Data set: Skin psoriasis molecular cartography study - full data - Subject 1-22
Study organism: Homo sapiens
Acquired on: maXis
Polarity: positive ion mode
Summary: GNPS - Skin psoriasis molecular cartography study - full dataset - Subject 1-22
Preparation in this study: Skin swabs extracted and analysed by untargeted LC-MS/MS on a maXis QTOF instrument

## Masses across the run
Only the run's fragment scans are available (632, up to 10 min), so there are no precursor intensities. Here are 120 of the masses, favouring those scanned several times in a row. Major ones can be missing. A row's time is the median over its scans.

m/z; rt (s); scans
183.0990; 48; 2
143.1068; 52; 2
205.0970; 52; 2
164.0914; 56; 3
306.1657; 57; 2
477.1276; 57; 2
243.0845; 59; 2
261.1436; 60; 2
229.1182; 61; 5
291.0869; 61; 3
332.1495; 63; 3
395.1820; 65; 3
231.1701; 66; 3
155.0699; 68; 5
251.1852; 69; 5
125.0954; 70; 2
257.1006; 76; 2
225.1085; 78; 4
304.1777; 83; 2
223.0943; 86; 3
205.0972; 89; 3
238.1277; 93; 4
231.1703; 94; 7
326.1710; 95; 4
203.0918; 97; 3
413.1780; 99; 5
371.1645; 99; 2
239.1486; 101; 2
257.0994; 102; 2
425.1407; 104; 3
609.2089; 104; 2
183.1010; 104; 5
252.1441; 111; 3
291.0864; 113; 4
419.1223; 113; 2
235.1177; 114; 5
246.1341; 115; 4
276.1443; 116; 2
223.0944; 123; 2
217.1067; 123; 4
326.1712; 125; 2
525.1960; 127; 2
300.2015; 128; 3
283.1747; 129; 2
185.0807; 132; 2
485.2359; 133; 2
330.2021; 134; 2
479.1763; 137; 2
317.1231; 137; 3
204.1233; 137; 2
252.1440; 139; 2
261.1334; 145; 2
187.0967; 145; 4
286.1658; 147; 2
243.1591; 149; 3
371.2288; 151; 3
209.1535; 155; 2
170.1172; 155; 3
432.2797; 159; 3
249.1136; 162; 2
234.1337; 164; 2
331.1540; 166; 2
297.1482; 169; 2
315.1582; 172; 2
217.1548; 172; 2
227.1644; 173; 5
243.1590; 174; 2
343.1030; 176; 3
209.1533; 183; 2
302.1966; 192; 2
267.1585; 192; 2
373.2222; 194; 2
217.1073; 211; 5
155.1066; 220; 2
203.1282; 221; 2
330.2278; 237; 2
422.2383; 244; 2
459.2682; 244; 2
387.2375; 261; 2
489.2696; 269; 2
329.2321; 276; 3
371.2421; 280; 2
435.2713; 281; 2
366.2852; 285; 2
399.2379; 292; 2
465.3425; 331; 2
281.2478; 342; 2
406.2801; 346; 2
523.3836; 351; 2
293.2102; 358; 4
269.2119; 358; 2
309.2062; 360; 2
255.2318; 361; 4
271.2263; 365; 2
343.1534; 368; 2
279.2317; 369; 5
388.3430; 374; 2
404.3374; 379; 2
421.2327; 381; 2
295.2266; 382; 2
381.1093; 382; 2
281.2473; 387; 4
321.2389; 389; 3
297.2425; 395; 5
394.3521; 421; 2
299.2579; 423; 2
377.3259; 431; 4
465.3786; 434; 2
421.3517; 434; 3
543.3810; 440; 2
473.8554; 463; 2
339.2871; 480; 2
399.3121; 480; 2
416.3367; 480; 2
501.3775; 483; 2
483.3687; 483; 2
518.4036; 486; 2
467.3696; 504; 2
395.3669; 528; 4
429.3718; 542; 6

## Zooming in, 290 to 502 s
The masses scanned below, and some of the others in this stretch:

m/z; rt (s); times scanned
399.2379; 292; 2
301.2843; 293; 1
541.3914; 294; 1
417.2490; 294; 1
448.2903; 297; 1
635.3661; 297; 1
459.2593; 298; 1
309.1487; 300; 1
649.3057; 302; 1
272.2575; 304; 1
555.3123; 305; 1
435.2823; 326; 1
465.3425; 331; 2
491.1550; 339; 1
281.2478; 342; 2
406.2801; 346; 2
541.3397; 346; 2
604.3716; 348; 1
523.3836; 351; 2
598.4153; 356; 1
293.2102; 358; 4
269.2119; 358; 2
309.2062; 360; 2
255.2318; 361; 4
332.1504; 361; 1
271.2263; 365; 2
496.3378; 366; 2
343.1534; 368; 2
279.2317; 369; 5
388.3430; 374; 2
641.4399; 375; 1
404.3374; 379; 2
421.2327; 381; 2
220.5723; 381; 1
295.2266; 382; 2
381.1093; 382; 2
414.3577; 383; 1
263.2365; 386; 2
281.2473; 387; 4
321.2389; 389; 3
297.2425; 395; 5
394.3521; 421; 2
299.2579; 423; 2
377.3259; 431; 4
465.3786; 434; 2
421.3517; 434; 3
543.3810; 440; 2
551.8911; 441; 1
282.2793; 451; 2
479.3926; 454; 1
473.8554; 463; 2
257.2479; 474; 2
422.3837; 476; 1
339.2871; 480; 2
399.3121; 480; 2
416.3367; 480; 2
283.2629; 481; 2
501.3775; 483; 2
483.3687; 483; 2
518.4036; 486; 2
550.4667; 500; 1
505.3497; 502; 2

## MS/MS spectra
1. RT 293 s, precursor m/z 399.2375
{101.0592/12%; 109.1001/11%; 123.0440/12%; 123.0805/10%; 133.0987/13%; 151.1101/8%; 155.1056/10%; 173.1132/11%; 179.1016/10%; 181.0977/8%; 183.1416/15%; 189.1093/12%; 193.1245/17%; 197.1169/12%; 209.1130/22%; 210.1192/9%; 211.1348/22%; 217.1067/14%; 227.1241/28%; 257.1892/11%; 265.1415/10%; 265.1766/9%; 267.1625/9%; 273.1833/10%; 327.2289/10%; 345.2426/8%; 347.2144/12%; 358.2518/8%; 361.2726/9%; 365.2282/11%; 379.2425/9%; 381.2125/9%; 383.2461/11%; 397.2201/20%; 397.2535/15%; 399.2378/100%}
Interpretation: Best ion formula, uncertain: C21H35O7+. This scan alone may not settle the call.

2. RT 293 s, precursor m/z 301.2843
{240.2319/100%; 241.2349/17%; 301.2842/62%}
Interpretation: Likely lauramidopropyl dimethylamine oxide, CCCCCCCCCCCC(=O)NCCC[N+](C)(C)[O-] or a close isomer (C17H36N2O2, [M+H]+). Estimated probability 0.76. Likely class: Fatty Acyls.
Peak assignments:
m/z 240.2319 C15H30NO+ loss of C2H7NO
m/z 301.2842 precursor

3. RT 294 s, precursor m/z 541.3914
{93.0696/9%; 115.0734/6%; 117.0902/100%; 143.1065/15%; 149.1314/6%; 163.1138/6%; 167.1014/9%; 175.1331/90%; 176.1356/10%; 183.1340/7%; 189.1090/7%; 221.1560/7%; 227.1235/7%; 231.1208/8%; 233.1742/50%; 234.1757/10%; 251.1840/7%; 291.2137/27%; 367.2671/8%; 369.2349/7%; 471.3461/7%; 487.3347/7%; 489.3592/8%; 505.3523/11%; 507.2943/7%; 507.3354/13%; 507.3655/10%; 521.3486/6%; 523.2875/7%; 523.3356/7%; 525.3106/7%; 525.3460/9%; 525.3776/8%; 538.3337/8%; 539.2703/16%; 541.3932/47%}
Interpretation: Likely PPG (9), CC(O)COC(C)COC(C)COC(C)COC(C)COC(C)COC(C)COC(C)COC(C)CO (C27H56O10, [M+H]+). Estimated probability 0.83. Likely class: Organooxygen compounds.
Candidates for C27H56O10 [M+H]+, with the chance of each:
PPG (9), CC(O)COC(C)COC(C)COC(C)COC(C)COC(C)COC(C)COC(C)COC(C)CO 0.83
something else 0.17
Peak assignments:
m/z 93.0696 C7H9+
m/z 117.0902 C6H13O2+
m/z 143.1065 C8H15O2+
m/z 149.1314 C11H17+
m/z 175.1331 C9H19O3+
m/z 231.1208 C11H19O5+
m/z 233.1742 C12H25O4+
m/z 251.1840 C12H27O5+
m/z 367.2671 C18H39O7+
m/z 541.3932 precursor

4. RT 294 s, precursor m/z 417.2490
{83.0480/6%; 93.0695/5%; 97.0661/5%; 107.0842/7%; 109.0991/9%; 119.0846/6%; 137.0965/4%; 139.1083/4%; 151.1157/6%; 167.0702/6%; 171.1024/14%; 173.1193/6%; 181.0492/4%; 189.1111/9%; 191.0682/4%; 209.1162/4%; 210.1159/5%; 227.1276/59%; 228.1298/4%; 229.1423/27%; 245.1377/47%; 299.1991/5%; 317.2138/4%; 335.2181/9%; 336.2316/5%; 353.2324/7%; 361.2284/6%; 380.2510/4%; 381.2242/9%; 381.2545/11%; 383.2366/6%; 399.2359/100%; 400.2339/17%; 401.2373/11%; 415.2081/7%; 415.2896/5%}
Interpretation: Formula candidates: C21H37O8+, score 0.76; C22H33N4O4+, score 0.22. If right, neutral C21H36O8, [M+H]+. Under C21H37O8+: assigned product ions: 399.2359 C21H35O7+, 381.2242 C21H33O6+, 353.2324 C20H33O5+, 299.1991 C20H27O2+, 245.1377 C12H21O5+, 229.1423 C12H21O4+, 227.1276 C12H19O4+, 209.1162 C12H17O3+, 189.1111 C9H17O4+, 181.0492 C9H9O4+, 171.1024 C9H15O3+, 167.0702 C9H11O3+, 137.0965 C9H13O+, 119.0846 C9H11+, 107.0842 C8H11+, 93.0695 C7H9+, 83.0480 C5H7O+. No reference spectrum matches.

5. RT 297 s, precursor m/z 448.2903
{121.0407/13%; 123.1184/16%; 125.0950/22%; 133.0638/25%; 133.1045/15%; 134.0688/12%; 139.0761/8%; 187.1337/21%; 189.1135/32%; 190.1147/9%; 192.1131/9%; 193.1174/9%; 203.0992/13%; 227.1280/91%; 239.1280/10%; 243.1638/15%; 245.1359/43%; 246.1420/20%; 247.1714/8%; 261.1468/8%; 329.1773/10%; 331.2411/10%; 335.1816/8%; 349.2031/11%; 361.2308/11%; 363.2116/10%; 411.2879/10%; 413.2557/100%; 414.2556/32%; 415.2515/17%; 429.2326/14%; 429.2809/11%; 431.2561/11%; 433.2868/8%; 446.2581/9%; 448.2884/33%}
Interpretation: Best ion formula, uncertain: C22H42NO8+. Another ion of the same compound would help confirm this. Estimated probability 0.52.
Peak assignments:
m/z 125.0950 C8H13O+
m/z 133.0638 C9H9O+
m/z 139.0761 C8H11O2+
m/z 187.1337 C10H19O3+
m/z 189.1135 C12H15NO+•
m/z 227.1280 C12H19O4+
m/z 239.1280 C13H19O4+
m/z 349.2031 C20H29O5+
m/z 413.2557 C22H37O7+ loss of H2O + NH3
m/z 448.2884 precursor

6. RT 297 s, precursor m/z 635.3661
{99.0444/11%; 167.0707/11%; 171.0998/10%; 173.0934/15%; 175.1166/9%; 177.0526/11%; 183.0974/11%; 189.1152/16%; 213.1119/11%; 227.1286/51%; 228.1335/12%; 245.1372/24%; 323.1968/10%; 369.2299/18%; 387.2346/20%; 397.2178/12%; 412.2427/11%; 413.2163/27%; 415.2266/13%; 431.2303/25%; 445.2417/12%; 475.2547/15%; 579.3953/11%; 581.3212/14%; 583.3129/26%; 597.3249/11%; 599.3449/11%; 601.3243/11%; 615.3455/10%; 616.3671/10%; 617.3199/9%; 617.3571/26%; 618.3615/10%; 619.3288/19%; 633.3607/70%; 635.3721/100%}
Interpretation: Neutral losses: H2O to 617.3571, 2 H2O to 599.3449. No formula scored well. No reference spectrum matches.

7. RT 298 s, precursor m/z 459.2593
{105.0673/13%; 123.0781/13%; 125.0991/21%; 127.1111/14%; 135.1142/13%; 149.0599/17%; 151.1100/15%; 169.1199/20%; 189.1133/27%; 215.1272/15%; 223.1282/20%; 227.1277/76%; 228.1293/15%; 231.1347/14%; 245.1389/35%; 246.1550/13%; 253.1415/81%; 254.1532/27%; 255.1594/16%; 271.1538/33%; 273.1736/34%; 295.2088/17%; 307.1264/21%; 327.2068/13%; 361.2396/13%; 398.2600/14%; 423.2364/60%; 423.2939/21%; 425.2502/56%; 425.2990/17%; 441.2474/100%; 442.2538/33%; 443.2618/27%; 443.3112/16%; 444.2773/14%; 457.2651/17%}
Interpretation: Neutral losses: H2O to 441.2474, 2 H2O to 423.2364. Formula candidates: C24H35N4O5+, score 0.29. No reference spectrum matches.

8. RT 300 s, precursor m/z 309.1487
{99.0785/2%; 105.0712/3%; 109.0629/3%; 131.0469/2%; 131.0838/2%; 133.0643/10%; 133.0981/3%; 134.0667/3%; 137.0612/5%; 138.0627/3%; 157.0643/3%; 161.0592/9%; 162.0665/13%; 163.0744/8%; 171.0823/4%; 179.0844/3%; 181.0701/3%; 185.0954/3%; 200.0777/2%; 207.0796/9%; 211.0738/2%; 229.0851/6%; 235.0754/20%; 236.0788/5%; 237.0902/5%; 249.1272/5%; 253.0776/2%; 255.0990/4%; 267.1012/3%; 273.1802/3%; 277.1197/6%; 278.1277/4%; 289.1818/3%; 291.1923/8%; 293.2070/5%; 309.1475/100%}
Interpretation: Likely formula C20H20O3 ([M+H]+, ion C20H21O3+). Estimated probability 0.85.
Peak assignments:
m/z 133.0643 C9H9O+
m/z 157.0643 C11H9O+
m/z 161.0592 C10H9O2+
m/z 162.0665 C10H10O2+•
m/z 163.0744 C10H11O2+
m/z 179.0844 C14H11+
m/z 185.0954 C13H13O+
m/z 207.0796 C15H11O+
m/z 211.0738 C14H11O2+ loss of C6H10O
m/z 229.0851 C14H13O3+ loss of C6H8
m/z 235.0754 C16H11O2+ loss of C4H10O
m/z 237.0902 C16H13O2+ loss of C4H8O
m/z 249.1272 C18H17O+ loss of C2H4O2
m/z 267.1012 C17H15O3+ loss of C3H6
m/z 278.1277 C19H18O2+•
m/z 309.1475 precursor

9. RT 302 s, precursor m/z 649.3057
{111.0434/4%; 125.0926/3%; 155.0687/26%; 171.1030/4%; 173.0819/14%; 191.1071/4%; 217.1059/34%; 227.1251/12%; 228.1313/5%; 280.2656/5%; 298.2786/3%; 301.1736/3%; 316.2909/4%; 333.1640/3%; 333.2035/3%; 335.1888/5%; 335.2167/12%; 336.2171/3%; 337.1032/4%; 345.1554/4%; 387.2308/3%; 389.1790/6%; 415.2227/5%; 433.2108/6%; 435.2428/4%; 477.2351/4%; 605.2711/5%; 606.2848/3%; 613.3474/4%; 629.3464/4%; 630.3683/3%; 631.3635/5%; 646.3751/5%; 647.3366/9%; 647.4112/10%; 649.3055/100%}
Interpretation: Best ion formula, uncertain: C30H49O15+. Another ion of the same compound would help confirm this.

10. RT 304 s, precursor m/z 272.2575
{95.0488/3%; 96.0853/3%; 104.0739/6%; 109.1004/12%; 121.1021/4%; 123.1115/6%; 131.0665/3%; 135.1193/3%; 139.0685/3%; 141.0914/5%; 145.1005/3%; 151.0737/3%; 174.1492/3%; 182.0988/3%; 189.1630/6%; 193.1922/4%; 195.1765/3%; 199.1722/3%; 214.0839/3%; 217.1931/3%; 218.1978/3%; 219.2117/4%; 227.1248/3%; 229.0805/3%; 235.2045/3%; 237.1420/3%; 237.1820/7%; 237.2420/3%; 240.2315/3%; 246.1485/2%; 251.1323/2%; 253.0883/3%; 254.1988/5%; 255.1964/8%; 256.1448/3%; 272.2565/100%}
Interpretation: Best ion formula, uncertain: C16H34NO2+.

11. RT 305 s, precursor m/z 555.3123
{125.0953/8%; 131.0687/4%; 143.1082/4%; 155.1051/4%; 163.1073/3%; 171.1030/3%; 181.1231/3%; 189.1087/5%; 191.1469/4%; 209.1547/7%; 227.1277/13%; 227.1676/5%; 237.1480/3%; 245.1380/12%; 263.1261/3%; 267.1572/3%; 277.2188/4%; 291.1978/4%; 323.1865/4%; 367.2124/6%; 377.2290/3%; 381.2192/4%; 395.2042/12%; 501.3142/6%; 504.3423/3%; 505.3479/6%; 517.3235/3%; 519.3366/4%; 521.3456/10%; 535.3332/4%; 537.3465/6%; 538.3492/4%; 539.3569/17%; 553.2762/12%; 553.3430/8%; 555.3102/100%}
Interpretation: Best ion formula, uncertain: C27H48NaO10+. Another ion of the same compound would help confirm this.

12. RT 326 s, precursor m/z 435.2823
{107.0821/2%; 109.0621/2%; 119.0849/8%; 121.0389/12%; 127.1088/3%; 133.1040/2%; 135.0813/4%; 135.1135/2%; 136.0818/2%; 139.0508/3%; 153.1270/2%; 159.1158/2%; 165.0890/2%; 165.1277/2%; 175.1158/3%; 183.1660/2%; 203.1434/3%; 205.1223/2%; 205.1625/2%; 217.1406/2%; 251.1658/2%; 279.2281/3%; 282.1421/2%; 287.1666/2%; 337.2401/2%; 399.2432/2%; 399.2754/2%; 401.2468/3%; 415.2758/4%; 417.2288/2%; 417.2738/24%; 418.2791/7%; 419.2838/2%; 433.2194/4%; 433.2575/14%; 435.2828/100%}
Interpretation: Neutral losses: H2O to 417.2738, HF to 415.2758. Low-mass fragments fit 135.0813 C9H11O+, 119.0849 C9H11+. No formula scored well. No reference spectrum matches.

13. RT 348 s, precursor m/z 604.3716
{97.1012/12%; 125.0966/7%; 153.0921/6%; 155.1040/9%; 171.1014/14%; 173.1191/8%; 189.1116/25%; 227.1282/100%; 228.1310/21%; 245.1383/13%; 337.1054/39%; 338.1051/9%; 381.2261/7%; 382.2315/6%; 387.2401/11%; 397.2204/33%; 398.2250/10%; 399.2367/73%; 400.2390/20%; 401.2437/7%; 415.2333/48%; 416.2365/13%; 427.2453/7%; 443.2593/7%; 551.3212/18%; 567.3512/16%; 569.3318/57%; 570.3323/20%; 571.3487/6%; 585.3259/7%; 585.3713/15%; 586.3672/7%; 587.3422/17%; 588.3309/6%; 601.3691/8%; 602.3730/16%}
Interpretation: Best ion formula, uncertain: C30H54NO11+.
Peak assignments:
m/z 97.1012 C7H13+
m/z 125.0966 C8H13O+
m/z 153.0921 C9H13O2+
m/z 171.1014 C9H15O3+
m/z 189.1116 C9H17O4+
m/z 227.1282 C12H19O4+
m/z 245.1383 C12H21O5+
m/z 381.2261 C21H33O6+
m/z 387.2401 C20H35O7+
m/z 397.2204 C21H33O7+
m/z 399.2367 C21H35O7+
m/z 415.2333 C21H35O8+
m/z 551.3212 C30H47O9+ loss of 2 H2O + NH3
m/z 569.3318 C30H49O10+ loss of H2O + NH3
m/z 587.3422 C30H51O11+ loss of NH3

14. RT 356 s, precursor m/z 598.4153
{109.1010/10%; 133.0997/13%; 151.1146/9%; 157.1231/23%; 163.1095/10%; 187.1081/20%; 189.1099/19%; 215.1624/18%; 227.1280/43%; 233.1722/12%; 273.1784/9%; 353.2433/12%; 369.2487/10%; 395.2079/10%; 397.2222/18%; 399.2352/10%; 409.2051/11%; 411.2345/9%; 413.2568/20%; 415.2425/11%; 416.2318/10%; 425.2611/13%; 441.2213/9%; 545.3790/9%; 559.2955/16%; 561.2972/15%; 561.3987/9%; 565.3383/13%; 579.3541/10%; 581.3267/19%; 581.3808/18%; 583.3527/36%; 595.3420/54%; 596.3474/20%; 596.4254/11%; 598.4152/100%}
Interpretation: Low-mass fragments fit 157.1231 C9H17O2+, 109.1010 C8H13+. No formula scored well. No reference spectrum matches.

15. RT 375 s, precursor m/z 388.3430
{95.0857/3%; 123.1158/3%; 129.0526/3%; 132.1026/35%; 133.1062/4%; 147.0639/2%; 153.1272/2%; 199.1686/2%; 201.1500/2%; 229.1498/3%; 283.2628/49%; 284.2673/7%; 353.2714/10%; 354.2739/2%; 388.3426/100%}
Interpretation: Tentatively 2-[bis(2-hydroxyethyl)amino]ethyl hexadecanoate, CCCCCCCCCCCCCCCC(=O)OCCN(CCO)CCO or a related isomer (C22H45NO4, [M+H]+). Estimated probability 0.65. Likely class: Fatty Acyls.
Peak assignments:
m/z 95.0857 C7H11+
m/z 123.1158 C9H15+
m/z 132.1026 C6H14NO2+
m/z 147.0639 C6H11O4+
m/z 153.1272 C10H17O+
m/z 199.1686 C12H23O2+
m/z 283.2628 C18H35O2+
m/z 388.3426 precursor

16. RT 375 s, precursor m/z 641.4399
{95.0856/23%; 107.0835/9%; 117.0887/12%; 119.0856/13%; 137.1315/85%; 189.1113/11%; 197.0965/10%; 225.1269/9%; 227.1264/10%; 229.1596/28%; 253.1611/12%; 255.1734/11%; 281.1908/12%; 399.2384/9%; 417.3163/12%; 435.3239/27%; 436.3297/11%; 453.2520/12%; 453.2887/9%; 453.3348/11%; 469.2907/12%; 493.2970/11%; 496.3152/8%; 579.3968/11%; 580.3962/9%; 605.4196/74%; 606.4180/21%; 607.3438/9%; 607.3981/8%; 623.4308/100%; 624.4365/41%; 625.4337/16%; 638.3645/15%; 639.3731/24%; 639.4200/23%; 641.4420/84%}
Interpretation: Best ion formula, uncertain: C37H62NaO7+. Estimated probability 0.51.
Peak assignments:
m/z 95.0856 C7H11+
m/z 119.0856 C9H11+
m/z 137.1315 C10H17+
m/z 189.1113 C9H17O4+
m/z 197.0965 C14H13O+
m/z 225.1269 C16H17O+
m/z 229.1596 C16H21O+
m/z 281.1908 C20H25O+
m/z 399.2384 C21H35O7+
m/z 435.3239 C28H44NaO2+
m/z 469.2907 C27H42NaO5+
m/z 579.3968 C35H56NaO5+ loss of C2H6O2
m/z 623.4308 C37H60NaO6+ loss of H2O
m/z 641.4420 precursor

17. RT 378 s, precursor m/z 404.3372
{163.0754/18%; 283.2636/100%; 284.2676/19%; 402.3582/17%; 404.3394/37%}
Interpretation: Tentatively 2-(2-acetyloxyethoxy)ethyl hexadecanoate, CCCCCCCCCCCCCCCC(=O)OCCOCCOC(C)=O or a related isomer (C22H42O5, [M+NH4]+). Estimated probability 0.50.
Peak assignments:
m/z 163.0754 C10H11O2+
m/z 283.2636 C18H35O2+
m/z 404.3394 precursor

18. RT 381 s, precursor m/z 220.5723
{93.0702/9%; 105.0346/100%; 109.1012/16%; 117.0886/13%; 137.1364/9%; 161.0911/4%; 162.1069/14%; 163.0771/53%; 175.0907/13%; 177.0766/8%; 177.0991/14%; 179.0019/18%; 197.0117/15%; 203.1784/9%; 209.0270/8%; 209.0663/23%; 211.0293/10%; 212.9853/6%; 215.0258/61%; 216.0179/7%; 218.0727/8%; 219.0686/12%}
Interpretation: No formula scored well. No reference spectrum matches.

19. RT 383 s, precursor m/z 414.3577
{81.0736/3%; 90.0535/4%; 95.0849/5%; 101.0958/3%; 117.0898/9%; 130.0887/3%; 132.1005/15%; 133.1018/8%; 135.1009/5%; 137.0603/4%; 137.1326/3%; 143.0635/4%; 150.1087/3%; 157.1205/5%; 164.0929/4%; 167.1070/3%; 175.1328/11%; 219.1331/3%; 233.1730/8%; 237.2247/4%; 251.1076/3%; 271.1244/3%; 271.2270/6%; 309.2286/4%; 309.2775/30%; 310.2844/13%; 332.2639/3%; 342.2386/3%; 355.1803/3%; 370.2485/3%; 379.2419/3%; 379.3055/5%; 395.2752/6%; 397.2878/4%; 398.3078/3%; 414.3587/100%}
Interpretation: Best ion formula, uncertain: C24H48NO4+. Estimated probability 0.85.
Peak assignments:
m/z 95.0849 C7H11+
m/z 101.0958 C6H13O+
m/z 117.0898 C6H13O2+
m/z 132.1005 C6H14NO2+
m/z 133.1018 C10H13+
m/z 135.1009 C6H15O3+
m/z 137.0603 C8H9O2+
m/z 137.1326 C10H17+
m/z 167.1070 C10H15O2+
m/z 175.1328 C9H19O3+
m/z 233.1730 C12H25O4+
m/z 271.2270 C16H31O3+
m/z 309.2775 C20H37O2+
m/z 414.3587 precursor

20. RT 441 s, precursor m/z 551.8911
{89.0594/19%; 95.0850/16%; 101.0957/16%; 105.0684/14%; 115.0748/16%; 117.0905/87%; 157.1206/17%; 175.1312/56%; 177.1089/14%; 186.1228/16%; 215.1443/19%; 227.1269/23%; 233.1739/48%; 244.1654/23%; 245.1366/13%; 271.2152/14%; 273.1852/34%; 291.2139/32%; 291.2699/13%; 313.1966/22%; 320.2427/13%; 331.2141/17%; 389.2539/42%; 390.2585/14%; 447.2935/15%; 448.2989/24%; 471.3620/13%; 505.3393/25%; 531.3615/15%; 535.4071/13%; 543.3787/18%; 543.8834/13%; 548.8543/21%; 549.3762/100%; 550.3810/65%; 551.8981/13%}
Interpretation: Low-mass fragments fit 95.0850 C7H11+, 89.0594 C4H9O2+. Possible markers: 89.0594 (polyethylene glycol unit). No formula scored well. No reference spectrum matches.

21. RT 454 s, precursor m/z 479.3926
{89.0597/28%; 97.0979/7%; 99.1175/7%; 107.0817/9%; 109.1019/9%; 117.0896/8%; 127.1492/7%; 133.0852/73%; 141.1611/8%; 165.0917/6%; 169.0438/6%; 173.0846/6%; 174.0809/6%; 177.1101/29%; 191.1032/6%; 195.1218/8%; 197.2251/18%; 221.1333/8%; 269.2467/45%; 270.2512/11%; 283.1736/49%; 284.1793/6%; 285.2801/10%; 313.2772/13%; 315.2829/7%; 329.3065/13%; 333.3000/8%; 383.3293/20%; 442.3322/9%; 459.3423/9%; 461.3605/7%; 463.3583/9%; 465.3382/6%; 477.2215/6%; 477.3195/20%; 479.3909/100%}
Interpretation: Best ion formula, uncertain: C26H55O7+. Estimated probability 0.82.
Candidates for C26H54O7 [M+H]+, with the chance of each:
3,6,9,12,15,18-Hexaoxadotriacontan-1-ol, CCCCCCCCCCCCCCOCCOCCOCCOCCOCCOCCO 0.38
CCCCCCCCCCOCCOCCOCCOCCOCCOCCCCCCO 0.08
CCCCCCCCCCCCCCC(O)COCCOCCOCCOCCOCCO 0.07
something else 0.47
Peak assignments:
m/z 99.1175 C7H15+
m/z 109.1019 C8H13+
m/z 127.1492 C9H19+
m/z 165.0917 C10H13O2+
m/z 195.1218 C8H19O5+
m/z 197.2251 C14H29+
m/z 283.1736 C12H27O7+
m/z 285.2801 C18H37O2+
m/z 329.3065 C20H41O3+
m/z 333.3000 C19H41O4+
m/z 479.3909 precursor

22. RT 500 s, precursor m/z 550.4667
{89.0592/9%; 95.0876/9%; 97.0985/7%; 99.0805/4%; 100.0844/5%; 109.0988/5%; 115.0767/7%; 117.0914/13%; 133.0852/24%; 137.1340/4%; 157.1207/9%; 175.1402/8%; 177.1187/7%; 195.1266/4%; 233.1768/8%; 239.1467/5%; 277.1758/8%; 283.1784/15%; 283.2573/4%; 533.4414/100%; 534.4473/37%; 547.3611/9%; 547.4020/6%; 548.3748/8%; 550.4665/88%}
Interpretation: Likely formula C30H60O7 ([M+NH4]+, ion C30H64NO7+). This scan alone may not settle the call. Estimated probability 0.79.
Candidates for C30H60O7 [M+NH4]+, with the chance of each:
CCCCCCCCC=CCCCCCCCCOCCOCCOCCOCCOCCOCCO 0.39
something else 0.61
Peak assignments:
m/z 99.0805 C6H11O+
m/z 117.0914 C6H13O2+
m/z 533.4414 C30H61O7+ loss of NH3
m/z 550.4665 precursor

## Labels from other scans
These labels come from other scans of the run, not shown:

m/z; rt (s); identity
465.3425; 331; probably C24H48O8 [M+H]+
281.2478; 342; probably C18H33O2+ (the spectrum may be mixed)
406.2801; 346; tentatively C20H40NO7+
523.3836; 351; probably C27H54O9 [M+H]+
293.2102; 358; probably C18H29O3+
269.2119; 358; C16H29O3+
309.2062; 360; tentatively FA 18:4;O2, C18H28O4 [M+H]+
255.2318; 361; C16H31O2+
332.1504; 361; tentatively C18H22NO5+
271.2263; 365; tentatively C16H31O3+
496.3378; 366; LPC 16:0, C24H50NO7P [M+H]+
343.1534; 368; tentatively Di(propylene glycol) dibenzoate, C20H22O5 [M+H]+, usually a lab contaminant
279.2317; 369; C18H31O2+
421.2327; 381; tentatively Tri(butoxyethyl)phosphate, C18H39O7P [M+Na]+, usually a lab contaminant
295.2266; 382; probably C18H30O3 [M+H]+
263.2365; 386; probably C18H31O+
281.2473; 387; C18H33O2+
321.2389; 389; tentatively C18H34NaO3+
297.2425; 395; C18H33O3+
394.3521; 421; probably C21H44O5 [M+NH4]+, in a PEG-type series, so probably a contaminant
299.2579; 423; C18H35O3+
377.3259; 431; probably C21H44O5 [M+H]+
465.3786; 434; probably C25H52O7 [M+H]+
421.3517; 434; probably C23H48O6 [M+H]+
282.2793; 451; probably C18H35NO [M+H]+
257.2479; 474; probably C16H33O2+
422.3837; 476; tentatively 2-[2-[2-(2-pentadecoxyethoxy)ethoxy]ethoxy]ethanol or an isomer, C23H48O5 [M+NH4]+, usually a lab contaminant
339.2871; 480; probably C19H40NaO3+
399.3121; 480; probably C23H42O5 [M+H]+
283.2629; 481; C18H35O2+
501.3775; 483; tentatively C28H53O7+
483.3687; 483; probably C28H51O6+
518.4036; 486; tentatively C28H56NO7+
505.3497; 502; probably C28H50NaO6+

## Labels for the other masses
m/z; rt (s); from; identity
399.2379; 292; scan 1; tentatively C21H35O7+
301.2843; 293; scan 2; likely lauramidopropyl dimethylamine oxide or an isomer, C17H36N2O2 [M+H]+, usually a lab contaminant
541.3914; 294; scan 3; likely PPG (9), C27H56O10 [M+H]+, usually a lab contaminant
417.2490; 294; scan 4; unlabelled
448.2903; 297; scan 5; tentatively C22H42NO8+
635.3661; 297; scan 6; unlabelled
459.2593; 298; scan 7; unlabelled
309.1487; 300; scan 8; probably C20H20O3 [M+H]+
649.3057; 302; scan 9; tentatively C30H49O15+
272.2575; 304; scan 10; tentatively C16H34NO2+
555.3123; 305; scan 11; tentatively C27H48NaO10+
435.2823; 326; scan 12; unlabelled
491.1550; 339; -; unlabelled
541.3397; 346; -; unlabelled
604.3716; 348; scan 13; tentatively C30H54NO11+
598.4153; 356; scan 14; unlabelled
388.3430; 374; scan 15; tentatively 2-[bis(2-hydroxyethyl)amino]ethyl hexadecanoate or an isomer, C22H45NO4 [M+H]+, usually a lab contaminant
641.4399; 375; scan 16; tentatively C37H62NaO7+
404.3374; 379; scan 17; tentatively 2-(2-acetyloxyethoxy)ethyl hexadecanoate or an isomer, C22H42O5 [M+NH4]+
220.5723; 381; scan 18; unlabelled
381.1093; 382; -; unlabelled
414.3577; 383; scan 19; tentatively C24H48NO4+
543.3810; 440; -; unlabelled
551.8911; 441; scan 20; unlabelled
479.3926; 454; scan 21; tentatively C26H55O7+
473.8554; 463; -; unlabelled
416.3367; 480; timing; probably [M+NH4]+ of the molecule that gives 399.3121 (C23H42O5)
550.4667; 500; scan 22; probably C30H60O7 [M+NH4]+

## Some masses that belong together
- At 480 s, 2 masses probably come from one molecule, C23H42O5: 399.3121 [M+H]+ and 416.3367 [M+NH4]+.